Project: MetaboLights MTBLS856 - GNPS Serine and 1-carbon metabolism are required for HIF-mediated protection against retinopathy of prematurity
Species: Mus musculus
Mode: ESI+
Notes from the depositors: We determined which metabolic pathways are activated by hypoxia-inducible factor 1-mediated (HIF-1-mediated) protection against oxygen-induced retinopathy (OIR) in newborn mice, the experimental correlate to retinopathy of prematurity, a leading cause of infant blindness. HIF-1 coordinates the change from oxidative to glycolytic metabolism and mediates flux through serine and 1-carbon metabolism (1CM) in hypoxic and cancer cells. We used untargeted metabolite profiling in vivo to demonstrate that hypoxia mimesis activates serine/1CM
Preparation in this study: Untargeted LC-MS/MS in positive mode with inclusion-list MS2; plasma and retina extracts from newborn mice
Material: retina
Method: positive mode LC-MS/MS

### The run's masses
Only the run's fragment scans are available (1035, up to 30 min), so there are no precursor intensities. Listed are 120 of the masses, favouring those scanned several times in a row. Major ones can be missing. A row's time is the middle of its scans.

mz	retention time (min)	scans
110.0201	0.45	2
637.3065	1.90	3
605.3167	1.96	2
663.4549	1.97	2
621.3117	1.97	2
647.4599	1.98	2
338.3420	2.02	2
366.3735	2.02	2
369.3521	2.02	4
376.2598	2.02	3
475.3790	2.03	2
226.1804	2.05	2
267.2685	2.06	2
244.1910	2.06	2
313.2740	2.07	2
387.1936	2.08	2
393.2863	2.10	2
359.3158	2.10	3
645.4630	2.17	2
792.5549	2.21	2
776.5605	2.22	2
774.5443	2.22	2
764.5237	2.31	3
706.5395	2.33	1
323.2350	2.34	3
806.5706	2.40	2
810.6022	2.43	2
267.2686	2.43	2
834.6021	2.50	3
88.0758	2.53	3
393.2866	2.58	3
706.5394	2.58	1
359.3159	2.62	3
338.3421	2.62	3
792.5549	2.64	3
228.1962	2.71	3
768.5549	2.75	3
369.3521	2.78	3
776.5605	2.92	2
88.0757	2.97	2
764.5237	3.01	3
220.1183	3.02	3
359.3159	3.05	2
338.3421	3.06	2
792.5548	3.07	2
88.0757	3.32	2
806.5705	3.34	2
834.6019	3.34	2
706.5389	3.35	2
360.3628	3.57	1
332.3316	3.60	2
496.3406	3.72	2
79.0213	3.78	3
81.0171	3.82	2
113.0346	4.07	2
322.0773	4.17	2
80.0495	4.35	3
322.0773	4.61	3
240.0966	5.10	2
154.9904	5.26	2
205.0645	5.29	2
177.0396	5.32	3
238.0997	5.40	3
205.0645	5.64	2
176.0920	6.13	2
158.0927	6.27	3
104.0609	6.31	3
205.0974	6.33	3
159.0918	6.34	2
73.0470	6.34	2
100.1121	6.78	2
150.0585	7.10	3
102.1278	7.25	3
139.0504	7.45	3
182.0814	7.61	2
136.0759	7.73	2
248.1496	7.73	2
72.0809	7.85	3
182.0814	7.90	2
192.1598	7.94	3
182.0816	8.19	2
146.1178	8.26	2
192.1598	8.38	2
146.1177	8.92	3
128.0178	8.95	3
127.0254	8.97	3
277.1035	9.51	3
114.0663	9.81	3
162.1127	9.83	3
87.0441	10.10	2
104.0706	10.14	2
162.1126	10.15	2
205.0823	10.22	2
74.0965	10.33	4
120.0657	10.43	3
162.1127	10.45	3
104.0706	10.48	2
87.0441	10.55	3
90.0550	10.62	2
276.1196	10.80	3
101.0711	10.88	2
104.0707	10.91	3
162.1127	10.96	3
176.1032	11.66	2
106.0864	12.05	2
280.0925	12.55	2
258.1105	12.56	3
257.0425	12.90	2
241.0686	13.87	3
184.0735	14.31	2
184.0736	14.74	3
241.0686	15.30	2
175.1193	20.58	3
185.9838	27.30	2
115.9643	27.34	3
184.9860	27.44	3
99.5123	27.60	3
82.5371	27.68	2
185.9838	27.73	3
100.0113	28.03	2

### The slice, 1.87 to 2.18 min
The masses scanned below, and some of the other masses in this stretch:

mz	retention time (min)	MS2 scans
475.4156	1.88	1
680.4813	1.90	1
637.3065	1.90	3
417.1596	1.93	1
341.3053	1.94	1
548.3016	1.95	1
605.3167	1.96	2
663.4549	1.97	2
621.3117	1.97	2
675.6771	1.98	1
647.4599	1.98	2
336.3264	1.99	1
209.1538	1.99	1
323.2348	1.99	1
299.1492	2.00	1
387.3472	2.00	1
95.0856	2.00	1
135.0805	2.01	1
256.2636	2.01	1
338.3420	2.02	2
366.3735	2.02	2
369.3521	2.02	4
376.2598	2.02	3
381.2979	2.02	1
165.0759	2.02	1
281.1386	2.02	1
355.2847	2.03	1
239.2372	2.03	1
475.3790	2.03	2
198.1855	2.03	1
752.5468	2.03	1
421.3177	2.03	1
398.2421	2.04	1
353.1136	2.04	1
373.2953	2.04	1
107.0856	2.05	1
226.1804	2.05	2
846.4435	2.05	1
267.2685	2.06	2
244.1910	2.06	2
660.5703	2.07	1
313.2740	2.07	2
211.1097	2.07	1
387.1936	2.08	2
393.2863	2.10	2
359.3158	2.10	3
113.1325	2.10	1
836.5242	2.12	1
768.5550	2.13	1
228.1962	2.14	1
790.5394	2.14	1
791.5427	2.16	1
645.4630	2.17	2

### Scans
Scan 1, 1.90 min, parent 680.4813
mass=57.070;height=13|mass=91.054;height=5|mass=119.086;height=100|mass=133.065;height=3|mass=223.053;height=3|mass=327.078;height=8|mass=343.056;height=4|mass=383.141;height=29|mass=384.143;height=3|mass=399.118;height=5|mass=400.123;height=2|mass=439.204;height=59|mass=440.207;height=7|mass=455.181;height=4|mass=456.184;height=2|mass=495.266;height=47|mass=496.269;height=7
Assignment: Ion formula C42H67NO4P+; adduct and structure open. Another ion of the same compound would help confirm this.
Fragment ions:
495.266 = C30H40O4P+
439.204 = C26H32O4P+
383.141 = C22H24O4P+
327.078 = C18H16O4P+
119.086 = C9H11+
91.054 = C7H7+
57.070 = C4H9+

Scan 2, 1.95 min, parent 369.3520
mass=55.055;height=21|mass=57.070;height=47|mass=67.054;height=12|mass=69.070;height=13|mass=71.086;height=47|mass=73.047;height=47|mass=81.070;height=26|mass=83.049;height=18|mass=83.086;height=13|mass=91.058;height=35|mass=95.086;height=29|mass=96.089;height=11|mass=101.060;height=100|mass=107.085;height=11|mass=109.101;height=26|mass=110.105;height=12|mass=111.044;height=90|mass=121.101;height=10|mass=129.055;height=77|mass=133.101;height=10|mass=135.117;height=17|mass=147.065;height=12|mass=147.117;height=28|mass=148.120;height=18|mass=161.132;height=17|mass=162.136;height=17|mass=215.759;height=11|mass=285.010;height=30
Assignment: Ion formula C27H45+; adduct and structure open. A better scan would help confirm this. Some main peaks are unassigned, so the spectrum may be mixed.

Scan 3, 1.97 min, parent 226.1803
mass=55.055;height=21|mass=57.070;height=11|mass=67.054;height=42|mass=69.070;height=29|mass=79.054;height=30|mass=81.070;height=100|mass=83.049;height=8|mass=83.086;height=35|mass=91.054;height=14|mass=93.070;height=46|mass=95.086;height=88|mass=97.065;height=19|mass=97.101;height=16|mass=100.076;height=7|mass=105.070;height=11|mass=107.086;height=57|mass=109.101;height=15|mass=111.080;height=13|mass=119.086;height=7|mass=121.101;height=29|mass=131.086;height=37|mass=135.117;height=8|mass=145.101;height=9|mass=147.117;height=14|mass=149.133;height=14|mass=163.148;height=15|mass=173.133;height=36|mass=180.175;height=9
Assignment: Level 3: related to the [M+H-H2O]+ ion of Brassylic acid, O=C(O)CCCCCCCCCCCC(=O)O, with +HN -O (-0.9840 Da). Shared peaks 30, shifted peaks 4. That gives C13H24NO2+. Suggests O replaced by NH (such as acid to amide). The formula is firmer than the structure.
Fragment ions:
180.175 = C12H22N+ loss of CH2O2
173.133 = C13H17+ loss of 2 H2O + NH3
163.148 = C12H19+ loss of CH5NO2
149.133 = C11H17+ loss of C2H7NO2
147.117 = C11H15+
145.101 = C11H13+
135.117 = C10H15+ loss of C3H9NO2
131.086 = C10H11+
121.101 = C9H13+
119.086 = C9H11+
111.080 = C7H11O+
109.101 = C8H13+
107.086 = C8H11+
105.070 = C8H9+
100.076 = C5H10NO+
97.101 = C7H13+
97.065 = C6H9O+
95.086 = C7H11+
93.070 = C7H9+
91.054 = C7H7+
83.086 = C6H11+
83.049 = C5H7O+
81.070 = C6H9+
79.054 = C6H7+

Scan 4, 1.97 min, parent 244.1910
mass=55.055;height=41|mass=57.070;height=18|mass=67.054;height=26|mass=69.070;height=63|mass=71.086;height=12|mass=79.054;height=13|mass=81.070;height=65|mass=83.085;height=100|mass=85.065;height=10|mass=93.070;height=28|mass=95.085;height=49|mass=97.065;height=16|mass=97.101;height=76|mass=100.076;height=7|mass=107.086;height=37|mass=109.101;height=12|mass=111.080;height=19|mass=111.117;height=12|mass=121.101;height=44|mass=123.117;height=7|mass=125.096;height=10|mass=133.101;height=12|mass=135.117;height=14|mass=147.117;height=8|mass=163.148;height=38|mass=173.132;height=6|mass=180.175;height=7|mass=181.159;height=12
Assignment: Ion formula C13H26NO3+; adduct and structure open. Likely class: Fatty Acyls.
Fragment ions:
181.159 = C12H21O+ loss of CH5NO2
180.175 = C12H22N+ loss of CH2O2 + H2O
173.132 = C13H17+
163.148 = C12H19+
147.117 = C11H15+
135.117 = C10H15+
133.101 = C10H13+
125.096 = C8H13O+
123.117 = C9H15+
121.101 = C9H13+
111.117 = C8H15+
111.080 = C7H11O+
109.101 = C8H13+
107.086 = C8H11+
100.076 = C5H10NO+
97.101 = C7H13+
97.065 = C6H9O+
95.085 = C7H11+
93.070 = C7H9+
85.065 = C5H9O+
83.085 = C6H11+
81.070 = C6H9+
79.054 = C6H7+
71.086 = C5H11+
69.070 = C5H9+
67.054 = C5H7+
57.070 = C4H9+
55.055 = C4H7+

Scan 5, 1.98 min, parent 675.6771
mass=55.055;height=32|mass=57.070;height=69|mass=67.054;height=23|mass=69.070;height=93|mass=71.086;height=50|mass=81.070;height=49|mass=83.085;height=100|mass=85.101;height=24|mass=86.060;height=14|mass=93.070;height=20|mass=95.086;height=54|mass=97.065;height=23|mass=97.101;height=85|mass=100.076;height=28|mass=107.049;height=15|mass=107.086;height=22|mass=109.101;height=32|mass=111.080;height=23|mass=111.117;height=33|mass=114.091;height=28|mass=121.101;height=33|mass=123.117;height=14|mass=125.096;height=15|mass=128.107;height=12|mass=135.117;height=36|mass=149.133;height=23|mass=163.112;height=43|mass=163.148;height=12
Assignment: Ion formula C44H87N2O2+; adduct and structure open.
Fragment ions:
163.148 = C12H19+
163.112 = C11H15O+
149.133 = C11H17+
135.117 = C10H15+
128.107 = C7H14NO+
125.096 = C8H13O+
123.117 = C9H15+
121.101 = C9H13+
114.091 = C6H12NO+
111.117 = C8H15+
111.080 = C7H11O+
109.101 = C8H13+
107.086 = C8H11+
107.049 = C7H7O+
100.076 = C5H10NO+
97.101 = C7H13+
97.065 = C6H9O+
95.086 = C7H11+
93.070 = C7H9+
86.060 = C4H8NO+
85.101 = C6H13+
83.085 = C6H11+
81.070 = C6H9+
71.086 = C5H11+
69.070 = C5H9+
67.054 = C5H7+
57.070 = C4H9+
55.055 = C4H7+

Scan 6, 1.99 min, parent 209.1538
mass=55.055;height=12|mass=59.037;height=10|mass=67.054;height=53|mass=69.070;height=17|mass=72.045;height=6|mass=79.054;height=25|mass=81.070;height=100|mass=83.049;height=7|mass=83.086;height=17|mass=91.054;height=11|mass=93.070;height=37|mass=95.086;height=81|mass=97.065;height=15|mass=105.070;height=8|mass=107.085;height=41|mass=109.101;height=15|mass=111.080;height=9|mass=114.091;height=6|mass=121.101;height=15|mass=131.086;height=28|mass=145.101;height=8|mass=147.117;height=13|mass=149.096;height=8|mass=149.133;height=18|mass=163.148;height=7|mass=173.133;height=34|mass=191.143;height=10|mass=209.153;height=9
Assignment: Ion formula C13H21O2+; adduct and structure open.
Fragment ions:
209.153 = C13H21O2+ (precursor)
191.143 = C13H19O+ loss of H2O
173.133 = C13H17+ loss of 2 H2O
163.148 = C12H19+ loss of CH2O2
149.133 = C11H17+ loss of C2H4O2
149.096 = C10H13O+ loss of C3H8O
147.117 = C11H15+ loss of C2H6O2
145.101 = C11H13+
131.086 = C10H11+
121.101 = C9H13+ loss of C4H8O2
111.080 = C7H11O+ loss of C6H10O
109.101 = C8H13+
107.085 = C8H11+
105.070 = C8H9+
97.065 = C6H9O+
95.086 = C7H11+
93.070 = C7H9+
91.054 = C7H7+
83.086 = C6H11+
83.049 = C5H7O+
81.070 = C6H9+
79.054 = C6H7+
69.070 = C5H9+
67.054 = C5H7+
55.055 = C4H7+

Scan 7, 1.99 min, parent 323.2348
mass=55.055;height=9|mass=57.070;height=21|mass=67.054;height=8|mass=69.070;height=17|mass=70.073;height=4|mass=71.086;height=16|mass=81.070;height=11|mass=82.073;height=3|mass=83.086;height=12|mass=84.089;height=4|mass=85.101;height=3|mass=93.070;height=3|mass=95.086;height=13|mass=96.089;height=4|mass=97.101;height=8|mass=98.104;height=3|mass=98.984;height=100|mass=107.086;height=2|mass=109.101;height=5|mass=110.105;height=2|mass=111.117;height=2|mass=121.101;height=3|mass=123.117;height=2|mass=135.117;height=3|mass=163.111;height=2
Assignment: Likely formula C16H35O4P ([M+H]+, ion C16H36O4P+). Likely class: Organic phosphoric acids and derivatives.
Fragment ions:
109.101 = C8H13+
98.984 = H4O4P+
97.101 = C7H13+
95.086 = C7H11+
83.086 = C6H11+
81.070 = C6H9+
71.086 = C5H11+
69.070 = C5H9+
67.054 = C5H7+
57.070 = C4H9+
55.055 = C4H7+

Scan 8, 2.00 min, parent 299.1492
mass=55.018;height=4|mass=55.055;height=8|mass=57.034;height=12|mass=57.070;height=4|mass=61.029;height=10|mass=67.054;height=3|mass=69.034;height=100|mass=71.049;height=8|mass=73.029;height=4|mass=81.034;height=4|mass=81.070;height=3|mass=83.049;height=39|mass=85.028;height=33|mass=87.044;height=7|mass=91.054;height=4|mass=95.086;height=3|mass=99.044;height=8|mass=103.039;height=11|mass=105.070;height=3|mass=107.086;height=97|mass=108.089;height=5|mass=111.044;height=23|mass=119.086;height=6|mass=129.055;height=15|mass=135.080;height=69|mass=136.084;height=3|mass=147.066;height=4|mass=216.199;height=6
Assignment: Likely formula C15H22O6 ([M+H]+, ion C15H23O6+).
Fragment ions:
147.066 = C6H11O4+
135.080 = C9H11O+
129.055 = C6H9O3+
119.086 = C9H11+
111.044 = C6H7O2+
107.086 = C8H11+
103.039 = C4H7O3+
99.044 = C5H7O2+
87.044 = C4H7O2+
85.028 = C4H5O2+
83.049 = C5H7O+
81.034 = C5H5O+
71.049 = C4H7O+
69.034 = C4H5O+
61.029 = C2H5O2+
57.034 = C3H5O+
55.055 = C4H7+
55.018 = C3H3O+
Structure candidates for C15H22O6 [M+H]+, most likely first:
Cc1ccc(C2OCC(O)C(C(O)C(O)CO)O2)cc1C (0.14)
Cc1ccc(C2OC(CO)C(O)C(C(O)CO)O2)cc1C (0.11)
Cc1ccc(C2OCC(O)C(C(O)C(O)CO)O2)c(C)c1 (0.05)
none of these (0.70)

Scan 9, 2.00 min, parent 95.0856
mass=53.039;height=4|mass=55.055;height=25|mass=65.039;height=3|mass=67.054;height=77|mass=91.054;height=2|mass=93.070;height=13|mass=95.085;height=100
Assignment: Ion formula C7H11+; adduct and structure open.
Fragment ions:
95.085 = C7H11+ (precursor)
67.054 = C5H7+ loss of C2H4
55.055 = C4H7+ loss of C3H4
53.039 = C4H5+ loss of C3H6

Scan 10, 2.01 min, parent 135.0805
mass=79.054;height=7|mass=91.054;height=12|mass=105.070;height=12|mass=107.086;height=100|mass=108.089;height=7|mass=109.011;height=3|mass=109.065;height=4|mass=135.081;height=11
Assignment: Ion formula C9H11O+; adduct and structure open. Likely class: Benzene and substituted derivatives.
Fragment ions:
135.081 = C9H11O+ (precursor)
109.065 = C7H9O+ loss of C2H2
107.086 = C8H11+ loss of CO
105.070 = C8H9+ loss of CH2O
91.054 = C7H7+ loss of C2H4O
79.054 = C6H7+ loss of C3H4O

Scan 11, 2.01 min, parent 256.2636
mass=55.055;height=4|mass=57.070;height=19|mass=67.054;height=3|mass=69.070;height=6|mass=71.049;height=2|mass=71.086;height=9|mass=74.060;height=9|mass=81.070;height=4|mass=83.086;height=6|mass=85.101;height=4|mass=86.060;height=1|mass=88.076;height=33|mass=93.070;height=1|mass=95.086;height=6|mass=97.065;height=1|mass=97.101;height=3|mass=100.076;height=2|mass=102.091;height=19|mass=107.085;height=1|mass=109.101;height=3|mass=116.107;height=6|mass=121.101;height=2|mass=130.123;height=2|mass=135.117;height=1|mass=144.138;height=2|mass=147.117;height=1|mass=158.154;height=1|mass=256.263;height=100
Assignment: [M+H]+ of Palmitamide (C16H33NO); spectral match. CCCCCCCCCCCCCCCC(N)=O Lipid shorthand: FA 16:0 amide. Branching and double-bond position are not determined by this spectrum. (Lipids and lipid-like molecules > Fatty Acyls).
Fragment ions:
256.263 = C16H34NO+ (precursor)
158.154 = C9H20NO+ loss of C7H14
144.138 = C8H18NO+
130.123 = C7H16NO+
121.101 = C9H13+
116.107 = C6H14NO+
109.101 = C8H13+
102.091 = C5H12NO+
100.076 = C5H10NO+
97.101 = C7H13+
95.086 = C7H11+
88.076 = C4H10NO+
86.060 = C4H8NO+
85.101 = C6H13+
83.086 = C6H11+
81.070 = C6H9+
74.060 = C3H8NO+
71.086 = C5H11+
71.049 = C4H7O+
69.070 = C5H9+
57.070 = C4H9+
55.055 = C4H7+

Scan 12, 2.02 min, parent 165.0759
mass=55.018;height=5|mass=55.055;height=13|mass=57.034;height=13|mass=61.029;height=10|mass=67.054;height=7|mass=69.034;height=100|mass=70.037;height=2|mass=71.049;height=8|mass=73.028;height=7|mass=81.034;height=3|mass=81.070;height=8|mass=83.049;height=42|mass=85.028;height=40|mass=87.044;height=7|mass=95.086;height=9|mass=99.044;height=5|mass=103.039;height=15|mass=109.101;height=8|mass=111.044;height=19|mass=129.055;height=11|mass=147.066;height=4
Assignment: Ion formula C6H13O5+; adduct and structure open. Likely class: Organooxygen compounds.
Fragment ions:
147.066 = C6H11O4+ loss of H2O
129.055 = C6H9O3+ loss of 2 H2O
111.044 = C6H7O2+ loss of 3 H2O
103.039 = C4H7O3+ loss of C2H6O2
99.044 = C5H7O2+
87.044 = C4H7O2+ loss of C2H6O3
85.028 = C4H5O2+
83.049 = C5H7O+
73.028 = C3H5O2+ loss of C3H8O3
71.049 = C4H7O+ loss of C2H6O4
69.034 = C4H5O+
67.054 = C5H7+
61.029 = C2H5O2+
57.034 = C3H5O+
55.055 = C4H7+
55.018 = C3H3O+

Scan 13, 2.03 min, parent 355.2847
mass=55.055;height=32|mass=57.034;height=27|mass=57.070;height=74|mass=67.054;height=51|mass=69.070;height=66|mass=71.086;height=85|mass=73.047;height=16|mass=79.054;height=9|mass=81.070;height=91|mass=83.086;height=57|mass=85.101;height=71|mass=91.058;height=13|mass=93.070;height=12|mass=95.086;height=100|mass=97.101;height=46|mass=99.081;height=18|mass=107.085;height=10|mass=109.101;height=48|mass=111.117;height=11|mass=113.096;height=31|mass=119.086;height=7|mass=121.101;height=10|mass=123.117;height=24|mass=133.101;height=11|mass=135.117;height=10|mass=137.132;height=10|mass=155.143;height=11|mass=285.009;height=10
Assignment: Ion formula C21H39O4+; adduct and structure open.
Fragment ions:
155.143 = C10H19O+
137.132 = C10H17+
135.117 = C10H15+
133.101 = C10H13+
123.117 = C9H15+
121.101 = C9H13+
119.086 = C9H11+
113.096 = C7H13O+
111.117 = C8H15+
109.101 = C8H13+
107.085 = C8H11+
99.081 = C6H11O+
97.101 = C7H13+
95.086 = C7H11+
93.070 = C7H9+
85.101 = C6H13+
83.086 = C6H11+
81.070 = C6H9+
79.054 = C6H7+
71.086 = C5H11+
69.070 = C5H9+
67.054 = C5H7+
57.070 = C4H9+
57.034 = C3H5O+
55.055 = C4H7+

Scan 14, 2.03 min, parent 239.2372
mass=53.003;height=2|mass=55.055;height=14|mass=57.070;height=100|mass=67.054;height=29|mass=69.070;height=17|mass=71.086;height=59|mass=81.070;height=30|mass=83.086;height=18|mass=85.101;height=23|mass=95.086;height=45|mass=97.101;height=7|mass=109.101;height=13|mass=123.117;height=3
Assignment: Ion formula C16H31O+; adduct and structure open. Likely class: Fatty Acyls.
Fragment ions:
109.101 = C8H13+
97.101 = C7H13+
95.086 = C7H11+
85.101 = C6H13+
83.086 = C6H11+
81.070 = C6H9+
71.086 = C5H11+
69.070 = C5H9+
67.054 = C5H7+
57.070 = C4H9+
55.055 = C4H7+

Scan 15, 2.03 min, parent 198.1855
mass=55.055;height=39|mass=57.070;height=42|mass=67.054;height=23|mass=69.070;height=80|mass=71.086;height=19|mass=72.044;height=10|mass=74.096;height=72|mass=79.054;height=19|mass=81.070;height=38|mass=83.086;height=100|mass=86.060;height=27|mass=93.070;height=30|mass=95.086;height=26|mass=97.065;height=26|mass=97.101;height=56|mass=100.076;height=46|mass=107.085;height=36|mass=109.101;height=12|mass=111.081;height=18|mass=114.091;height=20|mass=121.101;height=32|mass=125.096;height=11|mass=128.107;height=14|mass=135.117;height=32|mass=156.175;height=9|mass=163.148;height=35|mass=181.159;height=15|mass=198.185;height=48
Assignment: Ion formula C12H24NO+; adduct and structure open. Likely class: Fatty Acyls.
Fragment ions:
198.185 = C12H24NO+ (precursor)
181.159 = C12H21O+ loss of NH3
163.148 = C12H19+ loss of H2O + NH3
156.175 = C10H22N+ loss of C2H2O
135.117 = C10H15+
128.107 = C7H14NO+ loss of C5H10
125.096 = C8H13O+ loss of C4H11N
121.101 = C9H13+
114.091 = C6H12NO+ loss of C6H12
111.081 = C7H11O+ loss of C5H13N
109.101 = C8H13+ loss of C4H11NO
107.085 = C8H11+
100.076 = C5H10NO+ loss of C7H14
97.101 = C7H13+
97.065 = C6H9O+
95.086 = C7H11+
93.070 = C7H9+
86.060 = C4H8NO+
83.086 = C6H11+
81.070 = C6H9+
79.054 = C6H7+
74.096 = C4H12N+
72.044 = C3H6NO+
71.086 = C5H11+
69.070 = C5H9+
67.054 = C5H7+
57.070 = C4H9+
55.055 = C4H7+
Structure candidates for C12H25NO2 [M+H-H2O]+, most likely first:
3-hydroxydodecanamide, CCCCCCCCCC(O)CC(N)=O (0.07)
CCCCCCC(O)CCCCC(N)=O (in silico) (0.03)
none of these (0.90)

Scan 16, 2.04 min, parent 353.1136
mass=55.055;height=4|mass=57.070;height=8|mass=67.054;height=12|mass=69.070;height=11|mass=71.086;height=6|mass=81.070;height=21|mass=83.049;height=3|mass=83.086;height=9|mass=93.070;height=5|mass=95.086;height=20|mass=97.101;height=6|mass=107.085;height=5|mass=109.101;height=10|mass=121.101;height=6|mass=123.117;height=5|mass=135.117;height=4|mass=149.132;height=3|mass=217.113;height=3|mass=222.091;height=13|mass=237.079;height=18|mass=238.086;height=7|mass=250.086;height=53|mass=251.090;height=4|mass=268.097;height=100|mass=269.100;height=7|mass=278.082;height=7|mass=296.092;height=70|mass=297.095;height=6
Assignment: [M+H]+ of C19H16N2O5: Roxadustat, Cc1nc(C(=O)NCC(=O)O)c(O)c2ccc(Oc3ccccc3)cc12. Likely class: Carboxylic acids and derivatives.
Fragment ions:
296.092 = C17H14NO4+ loss of C2H3NO
278.082 = C17H12NO3+ from *C(=O)c1nc(C)c2cc(Oc3ccccc3)ccc2c1O
268.097 = C16H14NO3+ loss of C3H3NO2
250.086 = C16H12NO2+ from *c1nc(C)c2cc(Oc3ccccc3)ccc2c1O
238.086 = C15H12NO2+
237.079 = C15H11NO2+•
222.091 = C15H12NO+
107.085 = C8H11+
95.086 = C7H11+
93.070 = C7H9+
81.070 = C6H9+
69.070 = C5H9+
67.054 = C5H7+
57.070 = C4H9+
55.055 = C4H7+
Structure candidates for C19H16N2O5 [M+H]+, most likely first:
Roxadustat, Cc1nc(C(=O)NCC(=O)O)c(O)c2ccc(Oc3ccccc3)cc12 (0.96)
none of these (0.04)

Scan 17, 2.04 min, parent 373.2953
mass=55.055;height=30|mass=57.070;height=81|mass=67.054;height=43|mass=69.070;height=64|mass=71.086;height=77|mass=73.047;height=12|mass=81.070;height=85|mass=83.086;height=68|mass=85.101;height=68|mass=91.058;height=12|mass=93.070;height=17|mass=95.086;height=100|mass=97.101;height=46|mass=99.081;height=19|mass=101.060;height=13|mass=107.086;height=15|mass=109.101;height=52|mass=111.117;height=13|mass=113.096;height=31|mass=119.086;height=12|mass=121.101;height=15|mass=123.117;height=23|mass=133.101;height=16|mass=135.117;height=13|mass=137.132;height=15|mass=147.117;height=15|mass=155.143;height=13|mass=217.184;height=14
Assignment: Likely formula C21H40O5 ([M+H]+, ion C21H41O5+).
Fragment ions:
155.143 = C10H19O+
147.117 = C11H15+
137.132 = C10H17+
135.117 = C10H15+
133.101 = C10H13+
123.117 = C9H15+
121.101 = C9H13+
119.086 = C9H11+
113.096 = C7H13O+
111.117 = C8H15+
109.101 = C8H13+
107.086 = C8H11+
101.060 = C5H9O2+
99.081 = C6H11O+
97.101 = C7H13+
95.086 = C7H11+
93.070 = C7H9+
85.101 = C6H13+
83.086 = C6H11+
81.070 = C6H9+
71.086 = C5H11+
69.070 = C5H9+
67.054 = C5H7+
57.070 = C4H9+
55.055 = C4H7+

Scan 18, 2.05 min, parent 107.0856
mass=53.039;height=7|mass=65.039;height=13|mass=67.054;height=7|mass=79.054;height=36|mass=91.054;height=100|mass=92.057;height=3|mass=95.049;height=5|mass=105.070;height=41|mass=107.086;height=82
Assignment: Ion formula C8H11+; adduct and structure open.
Fragment ions:
107.086 = C8H11+ (precursor)
91.054 = C7H7+ loss of CH4
79.054 = C6H7+ loss of C2H4
67.054 = C5H7+ loss of C3H4
65.039 = C5H5+ loss of C3H6
53.039 = C4H5+ loss of C4H6

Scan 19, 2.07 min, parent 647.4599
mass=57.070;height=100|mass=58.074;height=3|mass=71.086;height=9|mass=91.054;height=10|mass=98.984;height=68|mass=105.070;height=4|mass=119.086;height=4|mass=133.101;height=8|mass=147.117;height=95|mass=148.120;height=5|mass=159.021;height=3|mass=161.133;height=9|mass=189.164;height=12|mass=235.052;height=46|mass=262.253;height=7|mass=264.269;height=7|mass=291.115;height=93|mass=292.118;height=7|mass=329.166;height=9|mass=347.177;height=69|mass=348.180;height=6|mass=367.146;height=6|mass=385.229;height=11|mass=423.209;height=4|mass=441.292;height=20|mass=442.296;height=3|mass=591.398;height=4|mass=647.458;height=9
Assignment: Likely formula C42H63O3P ([M+H]+, ion C42H64O3P+). Likely class: Benzene and substituted derivatives.
Fragment ions:
647.458 = C42H64O3P+ (precursor)
367.146 = C22H24O3P+
347.177 = C20H28O3P+
291.115 = C16H20O3P+
235.052 = C12H12O3P+
189.164 = C14H21+
161.133 = C12H17+
147.117 = C11H15+
133.101 = C10H13+
105.070 = C8H9+
91.054 = C7H7+
71.086 = C5H11+
57.070 = C4H9+

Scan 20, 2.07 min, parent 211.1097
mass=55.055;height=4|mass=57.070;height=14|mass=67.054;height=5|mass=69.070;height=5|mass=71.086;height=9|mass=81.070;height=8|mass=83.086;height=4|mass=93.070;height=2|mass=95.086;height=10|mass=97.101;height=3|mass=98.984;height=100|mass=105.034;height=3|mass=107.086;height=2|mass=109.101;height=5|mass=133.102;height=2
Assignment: [M+H]+ of C8H19O4P; a weak lead is Di-n-butyl phosphate, CCCCOP(=O)(O)OCCCC or something close to it. Likely class: Organic phosphoric acids and derivatives.
Fragment ions:
109.101 = C8H13+
98.984 = H4O4P+
95.086 = C7H11+
83.086 = C6H11+
81.070 = C6H9+
71.086 = C5H11+
69.070 = C5H9+
67.054 = C5H7+
57.070 = C4H9+
55.055 = C4H7+
Structure candidates for C8H19O4P [M+H]+, most likely first:
Di-n-butyl phosphate, CCCCOP(=O)(O)OCCCC (0.37)
none of these (0.63)

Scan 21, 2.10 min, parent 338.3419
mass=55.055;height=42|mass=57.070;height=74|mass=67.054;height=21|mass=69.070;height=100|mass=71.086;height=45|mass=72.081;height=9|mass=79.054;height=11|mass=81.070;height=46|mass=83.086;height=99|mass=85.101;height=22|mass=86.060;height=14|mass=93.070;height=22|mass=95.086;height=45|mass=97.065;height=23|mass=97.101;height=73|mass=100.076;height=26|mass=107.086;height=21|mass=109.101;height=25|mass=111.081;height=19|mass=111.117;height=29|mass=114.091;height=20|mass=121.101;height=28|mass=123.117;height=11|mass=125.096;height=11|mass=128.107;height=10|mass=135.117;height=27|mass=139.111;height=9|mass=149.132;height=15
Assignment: Lipid FA 22:1 amide (C22H43NO, [M+H]+), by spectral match. (fatty acid amide).
Fragment ions:
149.132 = C11H17+
139.111 = C9H15O+
135.117 = C10H15+
128.107 = C7H14NO+
125.096 = C8H13O+
123.117 = C9H15+
121.101 = C9H13+
114.091 = C6H12NO+
111.117 = C8H15+
111.081 = C7H11O+
109.101 = C8H13+
107.086 = C8H11+
100.076 = C5H10NO+
97.101 = C7H13+
97.065 = C6H9O+
95.086 = C7H11+
93.070 = C7H9+
86.060 = C4H8NO+
85.101 = C6H13+
83.086 = C6H11+
81.070 = C6H9+
71.086 = C5H11+
69.070 = C5H9+
67.054 = C5H7+
57.070 = C4H9+
55.055 = C4H7+

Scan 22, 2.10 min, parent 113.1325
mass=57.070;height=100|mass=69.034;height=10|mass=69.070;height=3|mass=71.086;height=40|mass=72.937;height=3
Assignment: Ion formula C8H17+; adduct and structure open.
Fragment ions:
71.086 = C5H11+ loss of C3H6
57.070 = C4H9+ loss of C4H8

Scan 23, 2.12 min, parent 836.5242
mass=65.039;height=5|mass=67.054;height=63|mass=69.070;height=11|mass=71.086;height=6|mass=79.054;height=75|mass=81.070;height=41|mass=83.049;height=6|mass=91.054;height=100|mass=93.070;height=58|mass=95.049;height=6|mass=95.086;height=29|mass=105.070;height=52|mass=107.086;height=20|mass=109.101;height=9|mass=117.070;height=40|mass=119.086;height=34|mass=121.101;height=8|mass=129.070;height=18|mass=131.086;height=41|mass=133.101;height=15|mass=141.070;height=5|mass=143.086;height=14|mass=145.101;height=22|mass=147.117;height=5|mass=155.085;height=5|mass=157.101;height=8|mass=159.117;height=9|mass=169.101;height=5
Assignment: Ion formula C49H75NO8P+; adduct and structure open. Likely class: Glycerophospholipids.
Fragment ions:
169.101 = C13H13+
159.117 = C12H15+
157.101 = C12H13+
155.085 = C12H11+
147.117 = C11H15+
145.101 = C11H13+
143.086 = C11H11+
141.070 = C11H9+
133.101 = C10H13+
131.086 = C10H11+
129.070 = C10H9+
121.101 = C9H13+
119.086 = C9H11+
117.070 = C9H9+
109.101 = C8H13+
107.086 = C8H11+
105.070 = C8H9+
95.086 = C7H11+
95.049 = C6H7O+
93.070 = C7H9+
91.054 = C7H7+
83.049 = C5H7O+
81.070 = C6H9+
79.054 = C6H7+
71.086 = C5H11+
69.070 = C5H9+
67.054 = C5H7+
65.039 = C5H5+

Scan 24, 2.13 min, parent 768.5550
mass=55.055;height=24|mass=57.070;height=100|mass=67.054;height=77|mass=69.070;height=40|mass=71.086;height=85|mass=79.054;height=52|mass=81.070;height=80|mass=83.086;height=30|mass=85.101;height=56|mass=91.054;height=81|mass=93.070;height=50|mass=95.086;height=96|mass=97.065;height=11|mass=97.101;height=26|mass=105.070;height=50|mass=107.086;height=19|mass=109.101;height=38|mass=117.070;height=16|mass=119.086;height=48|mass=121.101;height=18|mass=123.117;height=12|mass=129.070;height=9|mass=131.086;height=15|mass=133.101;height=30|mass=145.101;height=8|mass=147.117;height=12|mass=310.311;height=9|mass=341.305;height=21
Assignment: Ion formula C43H79NO8P+; adduct and structure open. Likely class: Glycerophospholipids.
Fragment ions:
341.305 = C21H41O3+
310.311 = C20H40NO+
147.117 = C11H15+
145.101 = C11H13+
133.101 = C10H13+
131.086 = C10H11+
129.070 = C10H9+
123.117 = C9H15+
121.101 = C9H13+
119.086 = C9H11+
117.070 = C9H9+
109.101 = C8H13+
107.086 = C8H11+
105.070 = C8H9+
97.101 = C7H13+
97.065 = C6H9O+
95.086 = C7H11+
93.070 = C7H9+
91.054 = C7H7+
85.101 = C6H13+
83.086 = C6H11+
81.070 = C6H9+
79.054 = C6H7+
71.086 = C5H11+
69.070 = C5H9+
67.054 = C5H7+
57.070 = C4H9+
55.055 = C4H7+

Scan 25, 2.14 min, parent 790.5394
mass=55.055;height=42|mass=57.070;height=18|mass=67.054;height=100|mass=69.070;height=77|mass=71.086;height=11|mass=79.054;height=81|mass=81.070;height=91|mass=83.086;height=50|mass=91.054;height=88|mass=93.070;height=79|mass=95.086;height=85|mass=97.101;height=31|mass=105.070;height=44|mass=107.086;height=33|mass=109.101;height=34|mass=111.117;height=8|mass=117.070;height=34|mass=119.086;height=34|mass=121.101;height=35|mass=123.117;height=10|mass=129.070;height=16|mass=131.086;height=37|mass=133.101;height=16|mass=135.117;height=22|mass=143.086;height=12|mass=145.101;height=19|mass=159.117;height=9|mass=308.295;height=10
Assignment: Likely the lipid PE 38:4 (C43H78NO8P, [M+Na]+). Another ion of the same compound would help confirm this.
Fragment ions:
308.295 = C20H38NO+
159.117 = C12H15+
145.101 = C11H13+
143.086 = C11H11+
135.117 = C10H15+
133.101 = C10H13+
131.086 = C10H11+
129.070 = C10H9+
123.117 = C9H15+
121.101 = C9H13+
119.086 = C9H11+
117.070 = C9H9+
111.117 = C8H15+
109.101 = C8H13+
107.086 = C8H11+
105.070 = C8H9+
97.101 = C7H13+
95.086 = C7H11+
93.070 = C7H9+
91.054 = C7H7+
83.086 = C6H11+
81.070 = C6H9+
79.054 = C6H7+
71.086 = C5H11+
69.070 = C5H9+
67.054 = C5H7+
57.070 = C4H9+
55.055 = C4H7+

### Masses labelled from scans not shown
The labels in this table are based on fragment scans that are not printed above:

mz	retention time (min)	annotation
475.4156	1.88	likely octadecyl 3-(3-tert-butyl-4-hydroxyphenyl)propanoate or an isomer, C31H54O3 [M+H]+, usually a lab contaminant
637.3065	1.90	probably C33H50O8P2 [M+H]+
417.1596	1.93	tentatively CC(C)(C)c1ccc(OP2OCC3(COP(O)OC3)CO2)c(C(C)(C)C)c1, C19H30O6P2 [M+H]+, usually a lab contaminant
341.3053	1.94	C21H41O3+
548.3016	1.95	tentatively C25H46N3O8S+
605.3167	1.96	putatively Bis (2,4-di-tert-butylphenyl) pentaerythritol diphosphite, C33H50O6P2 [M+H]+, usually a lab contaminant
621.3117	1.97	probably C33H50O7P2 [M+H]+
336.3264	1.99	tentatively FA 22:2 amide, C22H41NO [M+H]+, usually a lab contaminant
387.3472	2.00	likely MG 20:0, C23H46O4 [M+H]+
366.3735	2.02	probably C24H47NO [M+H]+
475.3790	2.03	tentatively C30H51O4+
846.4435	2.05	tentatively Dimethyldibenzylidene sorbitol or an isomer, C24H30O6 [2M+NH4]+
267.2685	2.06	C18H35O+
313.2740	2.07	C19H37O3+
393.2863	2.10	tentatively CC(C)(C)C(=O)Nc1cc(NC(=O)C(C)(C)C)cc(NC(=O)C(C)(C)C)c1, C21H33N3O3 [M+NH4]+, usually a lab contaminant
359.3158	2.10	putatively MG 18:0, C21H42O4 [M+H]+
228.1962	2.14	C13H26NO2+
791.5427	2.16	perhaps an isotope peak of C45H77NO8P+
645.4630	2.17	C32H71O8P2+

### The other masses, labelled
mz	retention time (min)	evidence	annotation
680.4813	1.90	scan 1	probably C42H67NO4P+
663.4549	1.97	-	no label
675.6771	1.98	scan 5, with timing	probably [2M+H]+ of the molecule that gives 338.3420 (putatively FA 22:1 amide), usually a lab contaminant
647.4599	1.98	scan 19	probably C42H63O3P [M+H]+
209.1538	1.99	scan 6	C13H21O2+
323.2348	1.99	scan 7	probably C16H35O4P [M+H]+
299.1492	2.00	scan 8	probably C15H22O6 [M+H]+
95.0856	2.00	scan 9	C7H11+
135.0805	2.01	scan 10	C9H11O+
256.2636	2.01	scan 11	putatively Palmitamide or an isomer, C16H33NO [M+H]+, usually a lab contaminant
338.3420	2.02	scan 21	putatively FA 22:1 amide, C22H43NO [M+H]+, usually a lab contaminant
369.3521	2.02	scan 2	probably C27H45+ (the spectrum may be mixed)
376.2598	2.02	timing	probably [M+H]+ of the molecule that gives 393.2863 (C21H33N3O3), usually a lab contaminant
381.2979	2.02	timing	probably [M+Na]+ of the molecule that gives 359.3158 (putatively MG 18:0)
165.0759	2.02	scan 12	C6H13O5+
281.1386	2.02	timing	probably [M+H-H2O]+ of the molecule that gives 299.1492 (C15H22O6)
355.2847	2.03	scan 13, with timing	probably [M+H-H2O]+ of the molecule that gives 373.2953 (C21H40O5)
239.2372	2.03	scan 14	C16H31O+
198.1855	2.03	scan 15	C12H24NO+
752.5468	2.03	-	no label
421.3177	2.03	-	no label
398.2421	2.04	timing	probably [M+Na]+ of the molecule that gives 393.2863 (C21H33N3O3), usually a lab contaminant
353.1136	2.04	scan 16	Roxadustat, C19H16N2O5 [M+H]+
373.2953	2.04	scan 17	probably C21H40O5 [M+H]+
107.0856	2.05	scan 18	C8H11+
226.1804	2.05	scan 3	C13H24NO2+
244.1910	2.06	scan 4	C13H26NO3+
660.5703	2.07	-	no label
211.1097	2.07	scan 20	tentatively Di-n-butyl phosphate or an isomer, C8H19O4P [M+H]+, usually a lab contaminant
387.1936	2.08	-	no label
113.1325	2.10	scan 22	C8H17+
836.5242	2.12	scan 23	C49H75NO8P+
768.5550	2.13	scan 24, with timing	probably [M+H]+ of the molecule that gives 790.5394 (likely PE 38:4)
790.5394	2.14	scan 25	likely PE 38:4, C43H78NO8P [M+Na]+

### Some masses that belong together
- At 2.00 min, 2 masses probably come from one molecule, C15H22O6: 299.1492 [M+H]+ and 281.1386 [M+H-H2O]+.
- At 2.02 min, 2 masses probably come from one molecule, putatively FA 22:1 amide (C22H43NO), usually a lab contaminant: 338.3420 [M+H]+ and 675.6771 [2M+H]+.
- At 2.04 min, 2 masses probably come from one molecule, C21H40O5: 373.2953 [M+H]+ and 355.2847 [M+H-H2O]+.
- At 2.10 min, 3 masses probably come from one molecule, tentatively CC(C)(C)C(=O)Nc1cc(NC(=O)C(C)(C)C)cc(NC(=O)C(C)(C)C)c1 (C21H33N3O3), usually a lab contaminant: 393.2863 [M+NH4]+, 376.2598 [M+H]+ and 398.2421 [M+Na]+.
- At 2.10 min, 2 masses probably come from one molecule, putatively MG 18:0 (C21H42O4): 359.3158 [M+H]+ and 381.2979 [M+Na]+.
- At 2.14 min, 2 masses probably come from one molecule, likely PE 38:4 (C43H78NO8P): 790.5394 [M+Na]+ and 768.5550 [M+H]+.